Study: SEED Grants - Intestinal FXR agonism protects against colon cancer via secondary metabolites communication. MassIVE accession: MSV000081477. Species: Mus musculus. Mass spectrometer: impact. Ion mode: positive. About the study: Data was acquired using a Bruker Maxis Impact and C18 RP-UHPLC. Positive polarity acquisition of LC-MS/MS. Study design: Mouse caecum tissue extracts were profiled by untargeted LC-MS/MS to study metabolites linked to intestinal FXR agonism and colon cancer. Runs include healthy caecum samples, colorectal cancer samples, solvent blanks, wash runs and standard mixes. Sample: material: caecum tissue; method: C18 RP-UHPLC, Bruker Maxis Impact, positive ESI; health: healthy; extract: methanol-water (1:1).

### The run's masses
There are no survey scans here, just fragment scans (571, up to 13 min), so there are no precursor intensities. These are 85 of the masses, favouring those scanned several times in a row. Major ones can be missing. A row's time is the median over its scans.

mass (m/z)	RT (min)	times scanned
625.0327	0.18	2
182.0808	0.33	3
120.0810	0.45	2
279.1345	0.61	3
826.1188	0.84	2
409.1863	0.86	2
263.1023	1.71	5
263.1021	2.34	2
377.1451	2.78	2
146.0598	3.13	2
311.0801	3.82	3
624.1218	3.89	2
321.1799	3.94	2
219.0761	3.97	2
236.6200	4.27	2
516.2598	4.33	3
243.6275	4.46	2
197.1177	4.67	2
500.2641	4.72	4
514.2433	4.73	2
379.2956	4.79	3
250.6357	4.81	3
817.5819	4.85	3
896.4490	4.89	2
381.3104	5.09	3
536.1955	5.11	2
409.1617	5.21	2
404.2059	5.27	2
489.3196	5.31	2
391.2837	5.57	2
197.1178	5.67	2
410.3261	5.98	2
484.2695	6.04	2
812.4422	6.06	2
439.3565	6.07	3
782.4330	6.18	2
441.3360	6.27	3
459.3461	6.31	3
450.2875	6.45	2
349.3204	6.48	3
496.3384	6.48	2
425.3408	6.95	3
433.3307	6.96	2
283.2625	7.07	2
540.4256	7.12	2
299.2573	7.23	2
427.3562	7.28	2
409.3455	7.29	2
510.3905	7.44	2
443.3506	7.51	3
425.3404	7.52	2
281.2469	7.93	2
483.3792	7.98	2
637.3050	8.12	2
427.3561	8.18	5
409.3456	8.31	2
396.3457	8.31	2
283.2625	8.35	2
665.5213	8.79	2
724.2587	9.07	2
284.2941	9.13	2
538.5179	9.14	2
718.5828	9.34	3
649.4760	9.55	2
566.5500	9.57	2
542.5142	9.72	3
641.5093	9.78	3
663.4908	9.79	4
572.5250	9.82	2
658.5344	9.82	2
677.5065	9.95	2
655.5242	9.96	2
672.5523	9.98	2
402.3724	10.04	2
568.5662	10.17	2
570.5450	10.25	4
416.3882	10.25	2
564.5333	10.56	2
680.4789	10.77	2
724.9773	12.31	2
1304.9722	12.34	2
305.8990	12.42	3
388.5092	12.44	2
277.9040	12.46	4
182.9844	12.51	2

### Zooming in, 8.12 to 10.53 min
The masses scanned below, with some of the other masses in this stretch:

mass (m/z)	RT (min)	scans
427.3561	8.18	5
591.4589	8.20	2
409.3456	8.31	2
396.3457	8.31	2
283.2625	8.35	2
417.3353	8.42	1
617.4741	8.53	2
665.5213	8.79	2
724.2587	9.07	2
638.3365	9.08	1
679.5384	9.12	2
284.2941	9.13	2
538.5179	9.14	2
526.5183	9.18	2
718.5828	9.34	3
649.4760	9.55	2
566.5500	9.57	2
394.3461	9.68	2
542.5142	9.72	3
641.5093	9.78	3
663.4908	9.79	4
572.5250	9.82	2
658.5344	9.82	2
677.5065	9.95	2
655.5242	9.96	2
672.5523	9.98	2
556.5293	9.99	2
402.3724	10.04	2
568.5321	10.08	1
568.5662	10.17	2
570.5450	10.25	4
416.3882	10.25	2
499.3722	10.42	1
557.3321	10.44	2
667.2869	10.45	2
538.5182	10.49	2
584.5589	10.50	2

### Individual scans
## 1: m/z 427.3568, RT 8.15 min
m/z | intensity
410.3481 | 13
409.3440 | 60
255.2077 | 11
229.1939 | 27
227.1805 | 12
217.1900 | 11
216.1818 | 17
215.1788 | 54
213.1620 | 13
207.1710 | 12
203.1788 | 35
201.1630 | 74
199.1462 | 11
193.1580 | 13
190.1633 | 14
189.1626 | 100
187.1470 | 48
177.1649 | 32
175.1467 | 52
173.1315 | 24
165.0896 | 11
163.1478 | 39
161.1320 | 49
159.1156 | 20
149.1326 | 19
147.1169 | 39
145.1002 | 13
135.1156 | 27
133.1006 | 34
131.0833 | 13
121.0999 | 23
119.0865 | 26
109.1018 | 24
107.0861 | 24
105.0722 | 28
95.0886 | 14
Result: The ion is C29H47O2+.
Assigned peaks:
- 409.3440: C29H45O+ (loss of H2O)
- 229.1939: C17H25+ (loss of C12H22O2)
- 215.1788: C16H23+
- 203.1788: C15H23+
- 201.1630: C15H21+
- 193.1580: C13H21O+
- 189.1626: C14H21+
- 187.1470: C14H19+
- 173.1315: C13H17+
- 163.1478: C12H19+
- 161.1320: C12H17+
- 159.1156: C12H15+
- 149.1326: C11H17+
- 147.1169: C11H15+
- 145.1002: C11H13+
- 133.1006: C10H13+
- 109.1018: C8H13+
- 107.0861: C8H11+

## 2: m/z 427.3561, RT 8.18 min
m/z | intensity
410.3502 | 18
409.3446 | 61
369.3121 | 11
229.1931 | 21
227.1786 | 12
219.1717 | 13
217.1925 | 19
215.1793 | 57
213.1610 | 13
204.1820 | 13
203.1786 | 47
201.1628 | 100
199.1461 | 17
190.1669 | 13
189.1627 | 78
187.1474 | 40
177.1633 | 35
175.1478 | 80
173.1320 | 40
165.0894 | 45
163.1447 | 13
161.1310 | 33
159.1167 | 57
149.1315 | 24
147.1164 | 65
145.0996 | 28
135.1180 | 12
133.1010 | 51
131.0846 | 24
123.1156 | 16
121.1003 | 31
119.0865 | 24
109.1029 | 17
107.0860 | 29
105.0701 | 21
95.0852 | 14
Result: The ion is C29H47O2+.
Assigned peaks:
- 409.3446: C29H45O+ (loss of H2O)
- 227.1786: C17H23+
- 215.1793: C16H23+
- 203.1786: C15H23+
- 201.1628: C15H21+
- 189.1627: C14H21+
- 187.1474: C14H19+
- 177.1633: C13H21+
- 175.1478: C13H19+
- 173.1320: C13H17+
- 159.1167: C12H15+
- 149.1315: C11H17+
- 147.1164: C11H15+
- 133.1010: C10H13+
- 131.0846: C10H11+
- 123.1156: C9H15+
- 121.1003: C9H13+
- 107.0860: C8H11+
- 105.0701: C8H9+
- 95.0852: C7H11+

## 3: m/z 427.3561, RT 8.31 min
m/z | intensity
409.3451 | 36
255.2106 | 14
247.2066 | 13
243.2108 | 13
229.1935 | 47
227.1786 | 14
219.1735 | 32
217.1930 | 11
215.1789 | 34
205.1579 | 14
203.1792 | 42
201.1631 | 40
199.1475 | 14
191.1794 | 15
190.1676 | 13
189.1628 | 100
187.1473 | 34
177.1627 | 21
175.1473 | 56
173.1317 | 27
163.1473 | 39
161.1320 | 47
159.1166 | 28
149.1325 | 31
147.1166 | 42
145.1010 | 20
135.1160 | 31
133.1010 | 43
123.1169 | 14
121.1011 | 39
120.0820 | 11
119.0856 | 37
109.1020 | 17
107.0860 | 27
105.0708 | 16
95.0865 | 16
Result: Level 4: C29H46O2 | [M+H]+.
Assigned peaks:
- 409.3451: C29H45O+ (loss of H2O)
- 255.2106: C19H27+ (loss of C10H20O2)
- 243.2108: C18H27+ (loss of C11H20O2)
- 229.1935: C17H25+ (loss of C12H22O2)
- 227.1786: C17H23+
- 219.1735: C15H23O+
- 215.1789: C16H23+
- 205.1579: C14H21O+
- 203.1792: C15H23+
- 201.1631: C15H21+
- 199.1475: C15H19+
- 191.1794: C14H23+
- 189.1628: C14H21+
- 187.1473: C14H19+
- 177.1627: C13H21+
- 175.1473: C13H19+
- 173.1317: C13H17+
- 163.1473: C12H19+
- 161.1320: C12H17+
- 159.1166: C12H15+
- 149.1325: C11H17+
- 147.1166: C11H15+
- 145.1010: C11H13+
- 135.1160: C10H15+
- 133.1010: C10H13+
- 123.1169: C9H15+
- 121.1011: C9H13+
- 119.0856: C9H11+
- 107.0860: C8H11+

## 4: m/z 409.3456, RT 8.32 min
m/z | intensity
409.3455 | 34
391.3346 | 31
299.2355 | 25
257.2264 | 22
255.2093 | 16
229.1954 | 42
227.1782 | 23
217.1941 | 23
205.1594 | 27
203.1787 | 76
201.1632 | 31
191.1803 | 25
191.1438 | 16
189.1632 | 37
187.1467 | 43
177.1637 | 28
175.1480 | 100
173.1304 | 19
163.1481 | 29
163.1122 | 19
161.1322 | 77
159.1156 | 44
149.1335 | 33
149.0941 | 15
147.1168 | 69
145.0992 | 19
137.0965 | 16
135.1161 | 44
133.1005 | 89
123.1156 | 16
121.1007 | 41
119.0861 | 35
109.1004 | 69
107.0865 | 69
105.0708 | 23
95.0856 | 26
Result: The ion is C29H45O+.
Assigned peaks:
- 409.3455: precursor
- 391.3346: C29H43+ (loss of H2O)
- 299.2355: C21H31O+ (loss of C8H14)
- 257.2264: C19H29+ (loss of C10H16O)
- 255.2093: C19H27+ (loss of C10H18O)
- 229.1954: C17H25+ (loss of C12H20O)
- 227.1782: C17H23+ (loss of C12H22O)
- 217.1941: C16H25+ (loss of C13H20O)
- 205.1594: C14H21O+
- 203.1787: C15H23+
- 201.1632: C15H21+
- 189.1632: C14H21+
- 177.1637: C13H21+
- 175.1480: C13H19+
- 163.1481: C12H19+
- 163.1122: C11H15O+
- 161.1322: C12H17+
- 159.1156: C12H15+
- 147.1168: C11H15+
- 137.0965: C9H13O+
- 135.1161: C10H15+
- 133.1005: C10H13+
- 121.1007: C9H13+
- 119.0861: C9H11+
- 109.1004: C8H13+
- 95.0856: C7H11+

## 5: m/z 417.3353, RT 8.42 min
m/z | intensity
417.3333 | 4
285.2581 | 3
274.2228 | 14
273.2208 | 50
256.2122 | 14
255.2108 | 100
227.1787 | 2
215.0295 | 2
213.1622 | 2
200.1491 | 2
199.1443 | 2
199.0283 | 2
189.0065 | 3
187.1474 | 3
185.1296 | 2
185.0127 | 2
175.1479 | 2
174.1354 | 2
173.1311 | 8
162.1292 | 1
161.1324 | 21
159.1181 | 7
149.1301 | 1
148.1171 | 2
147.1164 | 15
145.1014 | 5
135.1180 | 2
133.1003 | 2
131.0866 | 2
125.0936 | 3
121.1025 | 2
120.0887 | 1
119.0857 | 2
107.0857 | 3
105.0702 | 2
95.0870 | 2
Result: Tentative: Tigogenin (C27H44O3, [M+H]+), CC1CCC2(OC1)OC1CC3C4CCC5CC(O)CCC5(C)C4CCC3(C)C1C2C, or a close isomer. Belongs to Lipids and lipid-like molecules > Prenol lipids.
Assigned peaks:
- 417.3333: precursor
- 285.2581: C21H33+ (loss of C6H12O3)
- 273.2208: C19H29O+ (loss of C8H16O2)
- 255.2108: C19H27+ (loss of C8H18O3)
- 161.1324: C12H17+
- 147.1164: C11H15+
- 145.1014: C11H13+
- 133.1003: C10H13+
- 105.0702: C8H9+

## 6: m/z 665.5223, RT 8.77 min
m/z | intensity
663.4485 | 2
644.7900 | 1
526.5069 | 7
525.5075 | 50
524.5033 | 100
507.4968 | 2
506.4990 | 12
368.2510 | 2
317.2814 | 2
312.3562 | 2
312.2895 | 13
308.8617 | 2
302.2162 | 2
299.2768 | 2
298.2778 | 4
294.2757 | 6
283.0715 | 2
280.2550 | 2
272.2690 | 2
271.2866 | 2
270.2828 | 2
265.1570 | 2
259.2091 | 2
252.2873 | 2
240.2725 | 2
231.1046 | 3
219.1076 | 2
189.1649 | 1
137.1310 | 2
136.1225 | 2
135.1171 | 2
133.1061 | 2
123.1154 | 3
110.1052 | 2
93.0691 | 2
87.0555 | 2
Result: C35H74N2O7P+; most likely C35H73N2O7P as [M+H]+. No structure assigned. Class: Organic phosphoric acids and derivatives.
Assigned peaks:
- 524.5033: C33H66NO3+ (loss of C2H8NO4P)
- 312.2895: C19H38NO2+

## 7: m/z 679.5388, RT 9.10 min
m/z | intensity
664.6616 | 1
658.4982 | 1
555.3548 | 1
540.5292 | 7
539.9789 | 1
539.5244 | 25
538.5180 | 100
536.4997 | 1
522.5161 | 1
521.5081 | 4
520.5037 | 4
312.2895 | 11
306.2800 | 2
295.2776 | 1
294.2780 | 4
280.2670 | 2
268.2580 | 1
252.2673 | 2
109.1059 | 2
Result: C36H76N2O7P+; most likely C36H75N2O7P as [M+H]+. No structure assigned. Class: Organic phosphoric acids and derivatives.
Assigned peaks:
- 538.5180: C34H68NO3+ (loss of C2H8NO4P)
- 312.2895: C19H38NO2+

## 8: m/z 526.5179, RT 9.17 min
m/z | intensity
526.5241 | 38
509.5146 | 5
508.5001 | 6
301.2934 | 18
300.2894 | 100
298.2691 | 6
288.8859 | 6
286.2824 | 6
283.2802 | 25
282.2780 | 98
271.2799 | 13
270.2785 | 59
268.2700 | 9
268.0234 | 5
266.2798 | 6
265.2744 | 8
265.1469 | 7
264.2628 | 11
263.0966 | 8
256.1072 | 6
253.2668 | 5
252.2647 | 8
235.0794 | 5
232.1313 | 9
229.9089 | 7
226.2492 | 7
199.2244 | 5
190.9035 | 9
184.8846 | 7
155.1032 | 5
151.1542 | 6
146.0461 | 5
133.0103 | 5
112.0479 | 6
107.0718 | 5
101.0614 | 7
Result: The ion is C33H68NO3+.
Assigned peaks:
- 526.5241: precursor
- 300.2894: C18H38NO2+
- 282.2780: C18H36NO+
- 270.2785: C17H36NO+

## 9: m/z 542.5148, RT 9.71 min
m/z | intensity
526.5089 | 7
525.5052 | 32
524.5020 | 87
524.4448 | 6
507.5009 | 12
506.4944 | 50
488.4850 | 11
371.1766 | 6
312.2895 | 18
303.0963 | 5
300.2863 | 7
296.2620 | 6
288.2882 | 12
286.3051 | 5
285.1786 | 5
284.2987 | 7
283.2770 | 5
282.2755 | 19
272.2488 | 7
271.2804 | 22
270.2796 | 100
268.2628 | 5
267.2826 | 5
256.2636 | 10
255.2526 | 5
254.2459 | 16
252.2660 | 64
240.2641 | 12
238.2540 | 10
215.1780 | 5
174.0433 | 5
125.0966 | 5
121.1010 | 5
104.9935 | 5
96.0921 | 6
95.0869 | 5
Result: C33H68NO4+; most likely C33H67NO4 as [M+H]+. No structure assigned. Class: Sphingolipids.
Assigned peaks:
- 524.5020: C33H66NO3+ (loss of H2O)
- 506.4944: C33H64NO2+ (loss of 2 H2O)
- 312.2895: C19H38NO2+
- 288.2882: C17H38NO2+
- 270.2796: C17H36NO+
- 268.2628: C17H34NO+
- 256.2636: C16H34NO+
- 215.1780: C16H23+
- 125.0966: C8H13O+
- 121.1010: C9H13+

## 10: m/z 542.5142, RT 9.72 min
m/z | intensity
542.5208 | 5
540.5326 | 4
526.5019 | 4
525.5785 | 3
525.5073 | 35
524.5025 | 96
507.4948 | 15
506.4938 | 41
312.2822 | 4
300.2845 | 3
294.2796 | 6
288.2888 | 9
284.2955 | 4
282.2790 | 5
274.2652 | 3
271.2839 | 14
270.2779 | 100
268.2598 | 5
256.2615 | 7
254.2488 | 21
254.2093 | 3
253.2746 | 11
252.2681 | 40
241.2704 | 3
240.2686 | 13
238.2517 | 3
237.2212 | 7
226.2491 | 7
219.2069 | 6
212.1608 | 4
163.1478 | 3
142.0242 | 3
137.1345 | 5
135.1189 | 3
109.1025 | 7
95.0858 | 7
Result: C33H68NO4+; most likely C33H67NO4 as [M+H]+. No structure assigned. Class: Sphingolipids.
Assigned peaks:
- 524.5025: C33H66NO3+ (loss of H2O)
- 506.4938: C33H64NO2+ (loss of 2 H2O)
- 294.2796: C19H36NO+
- 288.2888: C17H38NO2+
- 282.2790: C18H36NO+
- 270.2779: C17H36NO+
- 254.2488: C16H32NO+
- 252.2681: C17H34N+
- 240.2686: C16H34N+
- 237.2212: C16H29O+
- 95.0858: C7H11+

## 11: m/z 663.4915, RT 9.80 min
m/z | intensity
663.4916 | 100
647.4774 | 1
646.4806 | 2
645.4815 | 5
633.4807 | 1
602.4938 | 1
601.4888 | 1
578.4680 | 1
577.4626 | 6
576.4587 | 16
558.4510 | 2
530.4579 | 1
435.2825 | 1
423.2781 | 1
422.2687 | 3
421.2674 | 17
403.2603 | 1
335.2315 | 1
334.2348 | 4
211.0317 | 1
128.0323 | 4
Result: [M+Na]+ of C36H68N2O7; a weak lead is Topostin D (D640), CCCCCCCCCCCCCC(CC(=O)NCC(=O)NC(CO)C(=O)O)OC(=O)CCCCCCCCCCCC(C)C or something close to it. Class: Carboxylic acids and derivatives.
Assigned peaks:
- 663.4916: precursor
- 645.4815: C36H66N2NaO6+ (loss of H2O)
- 601.4888: C35H66N2NaO4+ (loss of CH2O3)
- 530.4579: C34H60NO3+
- 435.2825: C22H40N2NaO5+
- 421.2674: C21H38N2NaO5+
- 334.2348: C18H33NNaO3+
- 128.0323: C3H7NNaO3+

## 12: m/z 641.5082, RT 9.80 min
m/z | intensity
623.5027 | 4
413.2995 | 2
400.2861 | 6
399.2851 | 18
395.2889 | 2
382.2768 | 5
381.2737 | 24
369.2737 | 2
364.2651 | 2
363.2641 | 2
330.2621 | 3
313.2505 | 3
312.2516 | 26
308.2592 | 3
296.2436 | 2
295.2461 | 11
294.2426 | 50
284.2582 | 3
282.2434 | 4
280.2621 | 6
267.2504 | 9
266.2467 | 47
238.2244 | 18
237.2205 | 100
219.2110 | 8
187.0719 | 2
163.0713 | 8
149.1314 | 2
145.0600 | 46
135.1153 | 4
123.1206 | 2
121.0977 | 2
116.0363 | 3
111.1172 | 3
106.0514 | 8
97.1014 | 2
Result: Appears at about the same time as scan 11, and together they fit one molecule, C36H68N2O7, as [M+Na]+ there and [M+H]+ here. That would make the ion C36H69N2O7+.
Assigned peaks:
- 399.2851: C21H39N2O5+
- 381.2737: C21H37N2O4+
- 312.2516: C18H34NO3+
- 294.2426: C18H32NO2+
- 280.2621: C18H34NO+
- 266.2467: C17H32NO+
- 237.2205: C16H29O+
- 219.2110: C16H27+
- 163.0713: C5H11N2O4+
- 145.0600: C5H9N2O3+

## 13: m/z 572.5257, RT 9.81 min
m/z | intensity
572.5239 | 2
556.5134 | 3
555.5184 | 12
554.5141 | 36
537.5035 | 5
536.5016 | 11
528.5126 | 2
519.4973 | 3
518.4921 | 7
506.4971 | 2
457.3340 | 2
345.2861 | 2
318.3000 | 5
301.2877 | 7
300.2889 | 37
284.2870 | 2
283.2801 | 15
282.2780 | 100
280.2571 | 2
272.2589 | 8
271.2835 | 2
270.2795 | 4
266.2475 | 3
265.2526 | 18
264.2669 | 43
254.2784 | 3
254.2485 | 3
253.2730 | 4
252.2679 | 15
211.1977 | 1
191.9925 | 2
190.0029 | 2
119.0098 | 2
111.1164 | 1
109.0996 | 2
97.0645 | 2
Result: C34H70NO5+; most likely C34H69NO5 as [M+H]+. No structure assigned.
Assigned peaks:
- 572.5239: precursor
- 554.5141: C34H68NO4+ (loss of H2O)
- 536.5016: C34H66NO3+ (loss of 2 H2O)
- 518.4921: C34H64NO2+ (loss of 3 H2O)
- 318.3000: C18H40NO3+
- 301.2877: C22H37+
- 300.2889: C18H38NO2+
- 282.2780: C18H36NO+
- 272.2589: C16H34NO2+
- 270.2795: C17H36NO+
- 265.2526: C18H33O+
- 264.2669: C18H34N+
- 252.2679: C17H34N+

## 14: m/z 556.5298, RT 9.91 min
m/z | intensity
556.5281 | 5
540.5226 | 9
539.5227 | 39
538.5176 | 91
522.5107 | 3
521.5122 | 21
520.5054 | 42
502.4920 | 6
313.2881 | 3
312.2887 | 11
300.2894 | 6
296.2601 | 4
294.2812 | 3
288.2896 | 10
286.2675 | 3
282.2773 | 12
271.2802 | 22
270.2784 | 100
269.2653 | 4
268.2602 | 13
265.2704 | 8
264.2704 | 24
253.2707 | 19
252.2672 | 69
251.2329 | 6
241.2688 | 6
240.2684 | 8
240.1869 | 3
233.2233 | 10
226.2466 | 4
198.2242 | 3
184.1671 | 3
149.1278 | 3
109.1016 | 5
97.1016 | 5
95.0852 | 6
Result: C34H70NO4+; most likely C34H69NO4 as [M+H]+. No structure assigned. Class: Sphingolipids.
Assigned peaks:
- 556.5281: precursor
- 538.5176: C34H68NO3+ (loss of H2O)
- 520.5054: C34H66NO2+ (loss of 2 H2O)
- 312.2887: C19H38NO2+
- 300.2894: C18H38NO2+
- 288.2896: C17H38NO2+
- 282.2773: C18H36NO+
- 270.2784: C17H36NO+
- 252.2672: C17H34N+
- 240.2684: C16H34N+
- 109.1016: C8H13+
- 97.1016: C7H13+
- 95.0852: C7H11+

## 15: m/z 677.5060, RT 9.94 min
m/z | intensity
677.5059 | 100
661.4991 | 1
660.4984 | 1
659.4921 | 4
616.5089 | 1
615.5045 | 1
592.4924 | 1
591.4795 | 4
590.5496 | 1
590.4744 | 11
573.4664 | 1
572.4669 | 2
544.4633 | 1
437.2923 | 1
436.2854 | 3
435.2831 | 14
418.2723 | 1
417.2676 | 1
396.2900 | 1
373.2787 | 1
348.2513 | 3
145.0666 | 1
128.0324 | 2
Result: C37H70N2NaO7+; most likely C37H70N2O7 as [M+Na]+. No structure assigned. Class: Carboxylic acids and derivatives.
Chance of each structure for C37H70N2O7 [M+Na]+:
- 0.48 CC(C)CCCCCCCCCCCC(=O)OC(CCCCCCCCCCCC(C)C)CC(=O)NCC(=O)NC(CO)C(=O)O
- 0.07 NAGlySer 15:0/17:0, CCCCCCCCCCCCCCC(=O)OC(CCCCCCCC)CCCCCCCC(=O)NCC(=O)NC(CO)C(=O)O
- 0.05 CCCC(C)CCCCCCCCCC(CC(=O)NCC(=O)NC(CO)C(=O)O)OC(=O)CCCCCCCCCCCC(C)C
- 0.40 none of these
Assigned peaks:
- 677.5059: precursor
- 615.5045: C36H68N2NaO4+ (loss of CH2O3)
- 435.2831: C22H40N2NaO5+
- 128.0324: C3H7NNaO3+

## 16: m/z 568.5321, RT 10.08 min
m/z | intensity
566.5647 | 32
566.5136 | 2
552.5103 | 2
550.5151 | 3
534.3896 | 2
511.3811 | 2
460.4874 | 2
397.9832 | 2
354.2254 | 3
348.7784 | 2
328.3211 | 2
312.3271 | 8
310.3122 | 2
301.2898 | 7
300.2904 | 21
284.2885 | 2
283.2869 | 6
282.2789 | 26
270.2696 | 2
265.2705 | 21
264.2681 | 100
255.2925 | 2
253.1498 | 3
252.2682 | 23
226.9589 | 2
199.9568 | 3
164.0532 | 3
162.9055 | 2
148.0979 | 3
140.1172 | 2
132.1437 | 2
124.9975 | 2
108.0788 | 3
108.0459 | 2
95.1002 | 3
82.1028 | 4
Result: C35H70NO4+; most likely C35H69NO4 as [M+H]+. No structure assigned. Class: Sphingolipids.
Chance of each structure for C35H69NO4 [M+H]+:
- 0.18 CCCCCCCCCCCCCC=CC(O)C(CO)NC(=O)CCCCCCCCCCCCCCCOC
- 0.82 none of these
Assigned peaks:
- 312.3271: C20H42NO+
- 301.2898: C22H37+
- 300.2904: C18H38NO2+
- 282.2789: C18H36NO+
- 264.2681: C18H34N+
- 252.2682: C17H34N+

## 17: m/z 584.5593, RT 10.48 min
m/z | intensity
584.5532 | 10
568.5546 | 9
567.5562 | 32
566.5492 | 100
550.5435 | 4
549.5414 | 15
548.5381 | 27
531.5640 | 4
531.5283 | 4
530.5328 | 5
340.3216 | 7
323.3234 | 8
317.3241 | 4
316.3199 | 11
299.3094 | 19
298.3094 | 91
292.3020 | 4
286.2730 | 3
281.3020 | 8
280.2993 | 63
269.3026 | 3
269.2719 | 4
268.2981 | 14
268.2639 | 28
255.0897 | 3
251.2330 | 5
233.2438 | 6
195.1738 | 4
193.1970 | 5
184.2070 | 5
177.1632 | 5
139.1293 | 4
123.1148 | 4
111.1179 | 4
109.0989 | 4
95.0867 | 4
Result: C36H74NO4+; most likely C36H73NO4 as [M+H]+. No structure assigned. Class: Sphingolipids.
Assigned peaks:
- 584.5532: precursor
- 566.5492: C36H72NO3+ (loss of H2O)
- 548.5381: C36H70NO2+ (loss of 2 H2O)
- 340.3216: C21H42NO2+
- 316.3199: C19H42NO2+
- 298.3094: C19H40NO+
- 280.2993: C19H38N+
- 268.2981: C18H38N+
- 268.2639: C17H34NO+
- 177.1632: C13H21+

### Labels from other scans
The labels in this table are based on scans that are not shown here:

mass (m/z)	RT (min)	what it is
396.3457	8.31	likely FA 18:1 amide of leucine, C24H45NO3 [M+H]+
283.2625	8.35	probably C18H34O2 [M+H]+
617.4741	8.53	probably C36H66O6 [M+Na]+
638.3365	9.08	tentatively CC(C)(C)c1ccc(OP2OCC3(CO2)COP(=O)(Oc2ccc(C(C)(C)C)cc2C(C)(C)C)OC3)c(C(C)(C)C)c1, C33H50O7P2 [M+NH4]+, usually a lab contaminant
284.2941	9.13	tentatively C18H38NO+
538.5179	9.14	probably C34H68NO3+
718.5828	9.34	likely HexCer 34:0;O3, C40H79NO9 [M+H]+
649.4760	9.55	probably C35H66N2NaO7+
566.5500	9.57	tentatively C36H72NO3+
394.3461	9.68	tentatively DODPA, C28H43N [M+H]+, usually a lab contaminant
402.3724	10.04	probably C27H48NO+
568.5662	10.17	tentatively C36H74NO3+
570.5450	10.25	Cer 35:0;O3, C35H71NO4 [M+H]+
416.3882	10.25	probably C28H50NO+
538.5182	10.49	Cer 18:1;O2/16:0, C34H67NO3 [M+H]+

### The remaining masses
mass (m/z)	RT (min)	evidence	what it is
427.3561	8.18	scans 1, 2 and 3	probably C29H46O2 [M+H]+
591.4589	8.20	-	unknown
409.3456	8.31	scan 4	C29H45O+
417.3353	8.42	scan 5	tentatively Tigogenin or an isomer, C27H44O3 [M+H]+
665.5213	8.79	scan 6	probably C35H73N2O7P [M+H]+
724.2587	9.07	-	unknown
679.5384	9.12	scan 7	probably C36H75N2O7P [M+H]+
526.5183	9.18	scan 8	C33H68NO3+
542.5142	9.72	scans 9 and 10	probably C33H67NO4 [M+H]+
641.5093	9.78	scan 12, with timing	probably [M+H]+ of the molecule that gives 663.4908 (tentatively Topostin D (D640) or an isomer)
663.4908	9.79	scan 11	tentatively Topostin D (D640) or an isomer, C36H68N2O7 [M+Na]+
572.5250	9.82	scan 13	probably C34H69NO5 [M+H]+
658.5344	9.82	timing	probably [M+NH4]+ of the molecule that gives 663.4908 (tentatively Topostin D (D640) or an isomer)
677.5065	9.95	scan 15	probably C37H70N2O7 [M+Na]+
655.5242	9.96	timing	probably [M+H]+ of the molecule that gives 677.5065 (C37H70N2O7)
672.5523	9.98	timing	probably [M+NH4]+ of the molecule that gives 677.5065 (C37H70N2O7)
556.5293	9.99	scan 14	probably C34H69NO4 [M+H]+
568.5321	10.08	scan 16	probably C35H69NO4 [M+H]+
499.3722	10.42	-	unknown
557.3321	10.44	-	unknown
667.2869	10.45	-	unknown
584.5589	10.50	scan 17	probably C36H73NO4 [M+H]+

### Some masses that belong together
- At 9.79 min, 3 masses probably come from one molecule, tentatively Topostin D (D640) or an isomer (C36H68N2O7): 663.4908 [M+Na]+, 641.5093 [M+H]+ and 658.5344 [M+NH4]+.
- At 9.95 min, 3 masses probably come from one molecule, C37H70N2O7: 677.5065 [M+Na]+, 655.5242 [M+H]+ and 672.5523 [M+NH4]+.